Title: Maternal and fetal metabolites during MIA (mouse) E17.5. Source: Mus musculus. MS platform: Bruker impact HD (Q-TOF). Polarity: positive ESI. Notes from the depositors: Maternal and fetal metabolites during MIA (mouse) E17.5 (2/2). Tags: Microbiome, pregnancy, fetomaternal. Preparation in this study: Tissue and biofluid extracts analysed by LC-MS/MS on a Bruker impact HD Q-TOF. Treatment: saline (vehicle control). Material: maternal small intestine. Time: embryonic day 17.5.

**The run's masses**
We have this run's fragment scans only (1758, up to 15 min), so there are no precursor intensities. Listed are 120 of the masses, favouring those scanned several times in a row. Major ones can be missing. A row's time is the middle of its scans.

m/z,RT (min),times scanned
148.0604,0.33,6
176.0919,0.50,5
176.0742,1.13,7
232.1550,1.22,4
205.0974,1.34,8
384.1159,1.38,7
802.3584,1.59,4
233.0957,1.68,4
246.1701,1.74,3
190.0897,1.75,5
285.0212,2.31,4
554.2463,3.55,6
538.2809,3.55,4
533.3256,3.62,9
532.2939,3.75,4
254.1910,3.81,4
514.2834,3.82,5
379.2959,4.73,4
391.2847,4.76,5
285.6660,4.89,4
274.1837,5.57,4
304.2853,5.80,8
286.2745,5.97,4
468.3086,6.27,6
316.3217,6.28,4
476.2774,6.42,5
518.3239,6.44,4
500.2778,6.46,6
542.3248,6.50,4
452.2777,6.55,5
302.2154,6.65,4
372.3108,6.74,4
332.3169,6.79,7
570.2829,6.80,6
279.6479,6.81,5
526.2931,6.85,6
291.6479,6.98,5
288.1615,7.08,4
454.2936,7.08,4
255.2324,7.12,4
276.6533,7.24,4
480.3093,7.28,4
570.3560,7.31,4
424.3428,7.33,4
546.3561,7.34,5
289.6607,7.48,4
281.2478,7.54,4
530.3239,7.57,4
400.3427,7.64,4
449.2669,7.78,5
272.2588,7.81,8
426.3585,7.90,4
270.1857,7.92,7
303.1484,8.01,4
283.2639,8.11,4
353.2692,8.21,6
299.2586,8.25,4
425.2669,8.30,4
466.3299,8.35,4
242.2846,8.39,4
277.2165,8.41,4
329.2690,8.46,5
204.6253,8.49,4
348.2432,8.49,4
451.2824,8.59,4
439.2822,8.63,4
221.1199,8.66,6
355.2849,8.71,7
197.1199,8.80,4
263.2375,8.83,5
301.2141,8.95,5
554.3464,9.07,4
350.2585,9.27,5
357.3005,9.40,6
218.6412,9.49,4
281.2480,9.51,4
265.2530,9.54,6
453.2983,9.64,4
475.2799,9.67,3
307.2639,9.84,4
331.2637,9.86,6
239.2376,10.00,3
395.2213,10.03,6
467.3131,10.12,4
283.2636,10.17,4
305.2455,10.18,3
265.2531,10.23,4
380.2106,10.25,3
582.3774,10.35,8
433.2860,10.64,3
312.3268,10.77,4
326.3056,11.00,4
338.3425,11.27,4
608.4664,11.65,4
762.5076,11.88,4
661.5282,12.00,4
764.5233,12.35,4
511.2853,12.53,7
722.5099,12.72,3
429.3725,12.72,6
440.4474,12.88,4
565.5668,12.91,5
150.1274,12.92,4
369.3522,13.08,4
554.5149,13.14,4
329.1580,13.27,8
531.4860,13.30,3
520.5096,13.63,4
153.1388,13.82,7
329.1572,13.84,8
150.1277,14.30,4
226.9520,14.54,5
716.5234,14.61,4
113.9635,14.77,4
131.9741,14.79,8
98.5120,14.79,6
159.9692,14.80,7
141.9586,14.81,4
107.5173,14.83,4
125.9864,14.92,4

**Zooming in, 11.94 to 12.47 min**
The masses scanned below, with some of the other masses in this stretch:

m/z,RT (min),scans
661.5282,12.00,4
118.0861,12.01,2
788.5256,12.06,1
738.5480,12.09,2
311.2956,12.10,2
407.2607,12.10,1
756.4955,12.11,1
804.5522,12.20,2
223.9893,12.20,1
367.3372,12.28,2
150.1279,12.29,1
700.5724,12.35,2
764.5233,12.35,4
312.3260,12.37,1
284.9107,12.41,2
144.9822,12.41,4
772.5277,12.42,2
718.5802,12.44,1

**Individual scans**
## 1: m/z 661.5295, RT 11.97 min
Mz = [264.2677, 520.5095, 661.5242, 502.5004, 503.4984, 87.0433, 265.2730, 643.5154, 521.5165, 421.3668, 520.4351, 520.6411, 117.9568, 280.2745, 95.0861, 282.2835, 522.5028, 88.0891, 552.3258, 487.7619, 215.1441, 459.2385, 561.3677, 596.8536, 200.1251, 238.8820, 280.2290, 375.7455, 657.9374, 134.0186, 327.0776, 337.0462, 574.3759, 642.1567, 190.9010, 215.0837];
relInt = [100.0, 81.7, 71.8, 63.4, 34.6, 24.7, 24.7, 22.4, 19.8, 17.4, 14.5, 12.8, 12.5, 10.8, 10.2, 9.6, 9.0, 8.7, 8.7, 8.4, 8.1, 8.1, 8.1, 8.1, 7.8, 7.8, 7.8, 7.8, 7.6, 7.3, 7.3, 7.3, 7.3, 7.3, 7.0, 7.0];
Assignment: Ion C36H74N2O6P+, likely [M+H]+ of C36H73N2O6P; structure open. Estimated probability 0.93. Likely class: Organic phosphoric acids and derivatives.
Peak assignments: 661.5242 precursor; 643.5154 C36H72N2O5P+ loss of H2O; 520.5095 C34H66NO2+; 421.3668 C27H49O3+; 264.2677 C18H34N+; 215.0837 C10H16O3P+; 95.0861 C7H11+; 87.0433 C4H7O2+

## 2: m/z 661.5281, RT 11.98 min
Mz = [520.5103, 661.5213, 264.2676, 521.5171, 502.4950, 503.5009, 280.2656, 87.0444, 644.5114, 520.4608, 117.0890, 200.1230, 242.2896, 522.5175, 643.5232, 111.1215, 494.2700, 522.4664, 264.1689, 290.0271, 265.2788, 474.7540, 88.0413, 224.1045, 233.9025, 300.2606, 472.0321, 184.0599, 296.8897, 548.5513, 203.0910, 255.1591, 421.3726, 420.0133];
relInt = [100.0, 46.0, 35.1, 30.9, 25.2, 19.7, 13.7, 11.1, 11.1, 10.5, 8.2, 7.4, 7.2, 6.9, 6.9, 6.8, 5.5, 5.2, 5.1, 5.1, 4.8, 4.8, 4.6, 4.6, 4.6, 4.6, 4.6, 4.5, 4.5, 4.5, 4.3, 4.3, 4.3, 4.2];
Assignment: Ion formula C36H74N2O6P+; adduct and structure open.

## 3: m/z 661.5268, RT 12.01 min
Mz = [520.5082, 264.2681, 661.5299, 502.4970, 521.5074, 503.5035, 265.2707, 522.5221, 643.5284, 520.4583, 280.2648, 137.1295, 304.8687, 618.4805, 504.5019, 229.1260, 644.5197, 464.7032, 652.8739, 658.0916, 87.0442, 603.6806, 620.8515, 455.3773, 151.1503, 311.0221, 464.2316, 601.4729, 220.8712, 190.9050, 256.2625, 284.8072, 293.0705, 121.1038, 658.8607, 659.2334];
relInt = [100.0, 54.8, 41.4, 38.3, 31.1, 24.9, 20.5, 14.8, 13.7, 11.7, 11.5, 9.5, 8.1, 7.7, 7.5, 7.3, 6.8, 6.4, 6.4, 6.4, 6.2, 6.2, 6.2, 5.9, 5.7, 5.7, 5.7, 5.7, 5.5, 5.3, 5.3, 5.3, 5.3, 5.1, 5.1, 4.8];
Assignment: Tentatively the lipid PE-Cer 34:1;O2 (C36H73N2O6P, [M+H]+). Estimated probability 0.66.
Peak assignments: 661.5299 precursor; 520.5082 C34H66NO2+; 502.4970 C34H64NO+; 264.2681 C18H34N+; 256.2625 C16H34NO+; 87.0442 C4H7O2+

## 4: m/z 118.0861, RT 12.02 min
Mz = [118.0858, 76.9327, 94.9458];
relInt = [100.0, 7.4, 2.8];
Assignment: Tentative composition C5H12NO2+. A better scan would help confirm this.

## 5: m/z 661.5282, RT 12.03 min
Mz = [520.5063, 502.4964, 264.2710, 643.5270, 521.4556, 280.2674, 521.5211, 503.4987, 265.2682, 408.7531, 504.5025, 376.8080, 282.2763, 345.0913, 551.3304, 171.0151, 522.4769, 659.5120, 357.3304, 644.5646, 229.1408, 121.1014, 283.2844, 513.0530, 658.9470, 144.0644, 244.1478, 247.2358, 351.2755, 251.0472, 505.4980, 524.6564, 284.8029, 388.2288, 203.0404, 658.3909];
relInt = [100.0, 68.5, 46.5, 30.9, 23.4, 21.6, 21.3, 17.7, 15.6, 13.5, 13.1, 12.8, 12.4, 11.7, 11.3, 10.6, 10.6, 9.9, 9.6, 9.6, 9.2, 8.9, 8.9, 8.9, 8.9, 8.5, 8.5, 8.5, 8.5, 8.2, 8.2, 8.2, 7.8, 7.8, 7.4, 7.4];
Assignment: Ion formula C36H74N2O6P+; adduct and structure open.

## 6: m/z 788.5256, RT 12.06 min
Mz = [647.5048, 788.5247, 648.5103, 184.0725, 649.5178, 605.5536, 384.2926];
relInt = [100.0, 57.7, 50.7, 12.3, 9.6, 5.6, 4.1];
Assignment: Ion formula C45H75NO8P+; adduct and structure open. Estimated probability 1.00. Likely class: Glycerophospholipids.
Peak assignments: 788.5247 precursor; 649.5178 C43H69O4+; 648.5103 C39H71NO4P+; 647.5048 C43H67O4+; 184.0725 C5H15NO4P+

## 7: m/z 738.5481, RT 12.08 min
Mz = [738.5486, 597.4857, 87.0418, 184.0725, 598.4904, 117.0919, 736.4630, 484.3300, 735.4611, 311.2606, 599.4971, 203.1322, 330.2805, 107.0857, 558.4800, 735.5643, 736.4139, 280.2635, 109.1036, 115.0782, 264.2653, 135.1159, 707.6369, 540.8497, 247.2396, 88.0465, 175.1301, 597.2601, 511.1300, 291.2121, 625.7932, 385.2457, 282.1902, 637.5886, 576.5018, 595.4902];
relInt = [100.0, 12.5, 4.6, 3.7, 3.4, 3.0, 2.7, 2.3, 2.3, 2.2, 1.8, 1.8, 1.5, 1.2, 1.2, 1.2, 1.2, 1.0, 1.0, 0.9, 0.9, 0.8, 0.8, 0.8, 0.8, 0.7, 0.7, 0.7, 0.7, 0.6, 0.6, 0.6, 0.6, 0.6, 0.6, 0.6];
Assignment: Tentatively the lipid HexCer 34:1;O3 (C40H77NO9, [M+Na]+). Another ion of the same compound would help confirm this. Estimated probability 0.65.
Peak assignments: 738.5486 precursor; 595.4902 C34H68NaO6+; 311.2606 C22H33N+•; 282.1902 C12H28NO6+; 280.2635 C18H34NO+; 264.2653 C16H35NNa+; 135.1159 C10H15+; 117.0919 C6H13O2+; 107.0857 C8H11+

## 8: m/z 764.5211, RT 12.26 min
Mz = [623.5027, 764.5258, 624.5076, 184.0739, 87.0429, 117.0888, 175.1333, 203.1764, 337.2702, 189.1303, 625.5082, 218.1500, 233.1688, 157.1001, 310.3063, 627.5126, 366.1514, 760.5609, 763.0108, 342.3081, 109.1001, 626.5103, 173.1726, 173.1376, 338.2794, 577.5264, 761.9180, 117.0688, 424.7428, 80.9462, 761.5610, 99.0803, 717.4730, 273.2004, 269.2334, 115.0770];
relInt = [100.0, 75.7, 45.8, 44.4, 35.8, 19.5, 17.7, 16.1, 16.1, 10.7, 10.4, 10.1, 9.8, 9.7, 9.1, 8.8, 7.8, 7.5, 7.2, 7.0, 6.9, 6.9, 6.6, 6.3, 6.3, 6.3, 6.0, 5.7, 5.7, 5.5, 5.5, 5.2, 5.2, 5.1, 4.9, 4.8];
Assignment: Tentative composition C43H75NO8P+.

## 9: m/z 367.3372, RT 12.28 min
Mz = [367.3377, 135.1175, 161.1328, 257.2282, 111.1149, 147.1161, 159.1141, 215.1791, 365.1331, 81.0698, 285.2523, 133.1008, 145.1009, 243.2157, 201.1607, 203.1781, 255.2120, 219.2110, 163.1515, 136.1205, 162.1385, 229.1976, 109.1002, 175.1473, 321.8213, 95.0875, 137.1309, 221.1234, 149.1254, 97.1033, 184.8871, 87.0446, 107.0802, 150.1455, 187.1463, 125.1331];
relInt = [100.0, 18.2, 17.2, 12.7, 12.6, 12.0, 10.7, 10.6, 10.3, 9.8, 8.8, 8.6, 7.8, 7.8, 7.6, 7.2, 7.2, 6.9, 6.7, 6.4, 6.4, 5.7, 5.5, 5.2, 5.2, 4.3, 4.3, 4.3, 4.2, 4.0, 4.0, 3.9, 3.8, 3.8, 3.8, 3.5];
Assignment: Small ions: 161.1328 C12H17+, 145.1009 C11H13+, 133.1008 C10H13+, 81.0698 C6H9+.

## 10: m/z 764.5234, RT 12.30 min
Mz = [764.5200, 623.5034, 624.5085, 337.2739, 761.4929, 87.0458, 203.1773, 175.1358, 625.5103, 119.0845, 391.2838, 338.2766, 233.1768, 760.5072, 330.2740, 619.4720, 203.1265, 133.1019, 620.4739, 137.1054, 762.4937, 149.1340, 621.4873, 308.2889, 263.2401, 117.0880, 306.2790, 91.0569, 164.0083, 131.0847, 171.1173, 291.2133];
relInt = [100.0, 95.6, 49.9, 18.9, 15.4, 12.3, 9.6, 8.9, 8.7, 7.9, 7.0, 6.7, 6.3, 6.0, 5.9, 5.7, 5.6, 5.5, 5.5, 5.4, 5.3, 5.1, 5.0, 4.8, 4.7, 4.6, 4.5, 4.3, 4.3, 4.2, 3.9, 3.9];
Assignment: Lipid: PE 38:6 (C43H74NO8P, [M+H]+).
Peak assignments: 764.5200 precursor; 623.5034 C41H67O4+; 621.4873 C41H65O4+; 619.4720 C41H63O4+; 391.2838 C24H39O4+; 337.2739 C21H37O3+; 306.2790 C20H36NO+; 171.1173 C13H15+; 133.1019 C10H13+; 131.0847 C10H11+; 119.0845 C9H11+

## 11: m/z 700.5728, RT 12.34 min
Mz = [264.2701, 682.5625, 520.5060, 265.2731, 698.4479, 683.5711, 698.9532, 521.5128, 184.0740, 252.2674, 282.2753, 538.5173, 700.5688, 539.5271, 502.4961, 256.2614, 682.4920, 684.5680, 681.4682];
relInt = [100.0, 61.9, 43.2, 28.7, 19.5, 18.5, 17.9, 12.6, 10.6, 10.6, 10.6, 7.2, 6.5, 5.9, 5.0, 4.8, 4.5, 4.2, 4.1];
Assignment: Fragments are those of a hexosylceramide. Mass fits HexCer 18:1;O2/16:0, C40H77NO8, as [M+H]+.
Peak assignments: 700.5688 precursor; 682.5625 C40H76NO7+ loss of H2O; 538.5173 C34H68NO3+

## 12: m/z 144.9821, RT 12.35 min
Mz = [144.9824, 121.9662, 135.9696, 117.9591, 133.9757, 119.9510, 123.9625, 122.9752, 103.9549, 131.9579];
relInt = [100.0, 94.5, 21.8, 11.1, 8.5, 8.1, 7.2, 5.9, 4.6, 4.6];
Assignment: Tentative composition C2H7ClO3P+. A better scan would help confirm this. Much of the strong signal is not assigned to this ion.

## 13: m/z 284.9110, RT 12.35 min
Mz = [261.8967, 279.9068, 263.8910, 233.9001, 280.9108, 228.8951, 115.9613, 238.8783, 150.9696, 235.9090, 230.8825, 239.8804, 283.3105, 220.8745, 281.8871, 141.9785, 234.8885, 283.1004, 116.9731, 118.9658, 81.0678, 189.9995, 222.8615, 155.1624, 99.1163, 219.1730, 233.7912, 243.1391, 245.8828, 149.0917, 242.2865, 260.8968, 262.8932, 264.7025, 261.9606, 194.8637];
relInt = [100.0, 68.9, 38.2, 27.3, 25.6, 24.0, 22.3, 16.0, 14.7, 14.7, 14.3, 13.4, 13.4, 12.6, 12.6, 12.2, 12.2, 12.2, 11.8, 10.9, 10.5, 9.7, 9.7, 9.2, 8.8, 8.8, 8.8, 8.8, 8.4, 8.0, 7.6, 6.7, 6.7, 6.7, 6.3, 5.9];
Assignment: Likely inorganic or metal-containing ion. Estimated probability 0.65.

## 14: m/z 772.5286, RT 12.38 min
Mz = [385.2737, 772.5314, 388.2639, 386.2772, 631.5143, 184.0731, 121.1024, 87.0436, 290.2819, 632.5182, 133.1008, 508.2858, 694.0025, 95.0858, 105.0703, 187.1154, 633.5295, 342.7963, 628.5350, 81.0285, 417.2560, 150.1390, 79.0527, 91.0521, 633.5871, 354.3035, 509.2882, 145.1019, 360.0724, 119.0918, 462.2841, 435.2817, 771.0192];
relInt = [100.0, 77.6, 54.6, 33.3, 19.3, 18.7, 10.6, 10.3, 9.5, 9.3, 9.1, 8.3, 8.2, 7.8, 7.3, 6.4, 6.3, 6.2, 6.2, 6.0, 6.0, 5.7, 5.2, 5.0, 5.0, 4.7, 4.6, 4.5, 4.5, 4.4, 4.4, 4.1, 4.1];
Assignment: Ion formula C45H75NO7P+; adduct and structure open. Estimated probability 1.00. Likely class: Glycerophospholipids.
Peak assignments: 772.5314 precursor; 417.2560 C25H38O3P+; 388.2639 C27H34NO+; 385.2737 C25H37O3+; 184.0731 C5H15NO4P+; 145.1019 C11H13+; 133.1008 C10H13+; 105.0703 C8H9+; 95.0858 C7H11+; 87.0436 C4H7O2+

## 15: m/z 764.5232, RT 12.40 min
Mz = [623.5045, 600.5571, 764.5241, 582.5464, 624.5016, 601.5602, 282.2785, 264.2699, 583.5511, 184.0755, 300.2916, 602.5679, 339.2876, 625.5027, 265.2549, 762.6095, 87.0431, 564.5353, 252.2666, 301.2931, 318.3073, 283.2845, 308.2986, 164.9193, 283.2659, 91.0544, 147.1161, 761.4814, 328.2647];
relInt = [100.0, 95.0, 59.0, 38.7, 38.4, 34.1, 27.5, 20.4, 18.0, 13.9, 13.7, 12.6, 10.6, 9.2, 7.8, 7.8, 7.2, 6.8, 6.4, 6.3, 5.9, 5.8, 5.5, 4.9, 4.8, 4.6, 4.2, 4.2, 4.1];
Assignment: Tentative composition C43H75NO8P+. A better scan would help confirm this.

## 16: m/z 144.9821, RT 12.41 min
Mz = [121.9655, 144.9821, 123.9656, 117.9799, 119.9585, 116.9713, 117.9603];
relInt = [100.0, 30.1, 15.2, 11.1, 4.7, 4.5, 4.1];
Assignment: Likely inorganic or metal-containing ion. Estimated probability 0.80.

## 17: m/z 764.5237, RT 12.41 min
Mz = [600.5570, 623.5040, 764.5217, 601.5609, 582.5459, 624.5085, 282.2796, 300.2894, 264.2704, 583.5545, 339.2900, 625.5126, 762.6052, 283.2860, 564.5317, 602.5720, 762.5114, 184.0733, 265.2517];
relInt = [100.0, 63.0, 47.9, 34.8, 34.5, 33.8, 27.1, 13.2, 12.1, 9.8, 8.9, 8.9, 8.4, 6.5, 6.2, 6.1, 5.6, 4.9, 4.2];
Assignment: phosphatidylethanolamine; PE 38:6; C43H74NO8P; [M+H]+.
Peak assignments: 764.5217 precursor; 623.5040 C41H67O4+; 339.2900 C21H39O3+; 300.2894 C18H38NO2+; 282.2796 C18H36NO+; 265.2517 C18H33O+

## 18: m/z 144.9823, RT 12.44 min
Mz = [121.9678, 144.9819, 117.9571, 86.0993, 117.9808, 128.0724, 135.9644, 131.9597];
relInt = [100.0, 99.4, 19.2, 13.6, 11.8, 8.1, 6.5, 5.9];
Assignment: Likely inorganic or metal-containing ion. Estimated probability 0.80.

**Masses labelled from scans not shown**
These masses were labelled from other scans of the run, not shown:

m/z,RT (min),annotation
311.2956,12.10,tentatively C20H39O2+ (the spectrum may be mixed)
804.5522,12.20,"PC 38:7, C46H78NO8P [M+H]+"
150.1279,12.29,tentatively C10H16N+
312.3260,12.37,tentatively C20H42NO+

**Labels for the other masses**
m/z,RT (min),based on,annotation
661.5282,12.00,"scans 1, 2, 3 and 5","tentatively PE-Cer 34:1;O2, C36H73N2O6P [M+H]+"
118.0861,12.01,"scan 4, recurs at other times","tentatively C5H12NO2+ (perhaps background, or a peak's tail)"
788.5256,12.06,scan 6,C45H75NO8P+
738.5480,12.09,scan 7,"tentatively HexCer 34:1;O3, C40H77NO9 [M+Na]+"
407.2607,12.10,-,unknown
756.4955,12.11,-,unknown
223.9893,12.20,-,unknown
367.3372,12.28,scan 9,unknown
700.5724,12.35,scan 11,"HexCer 18:1;O2/16:0, C40H77NO8 [M+H]+"
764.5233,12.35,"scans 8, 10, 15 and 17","PE 38:6, C43H74NO8P [M+H]+"
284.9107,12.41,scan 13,probably an inorganic or metal-containing ion
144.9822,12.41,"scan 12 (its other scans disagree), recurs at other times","tentatively C2H7ClO3P+ (the spectrum may be mixed) (perhaps background, or a peak's tail)"
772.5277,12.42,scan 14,C45H75NO7P+
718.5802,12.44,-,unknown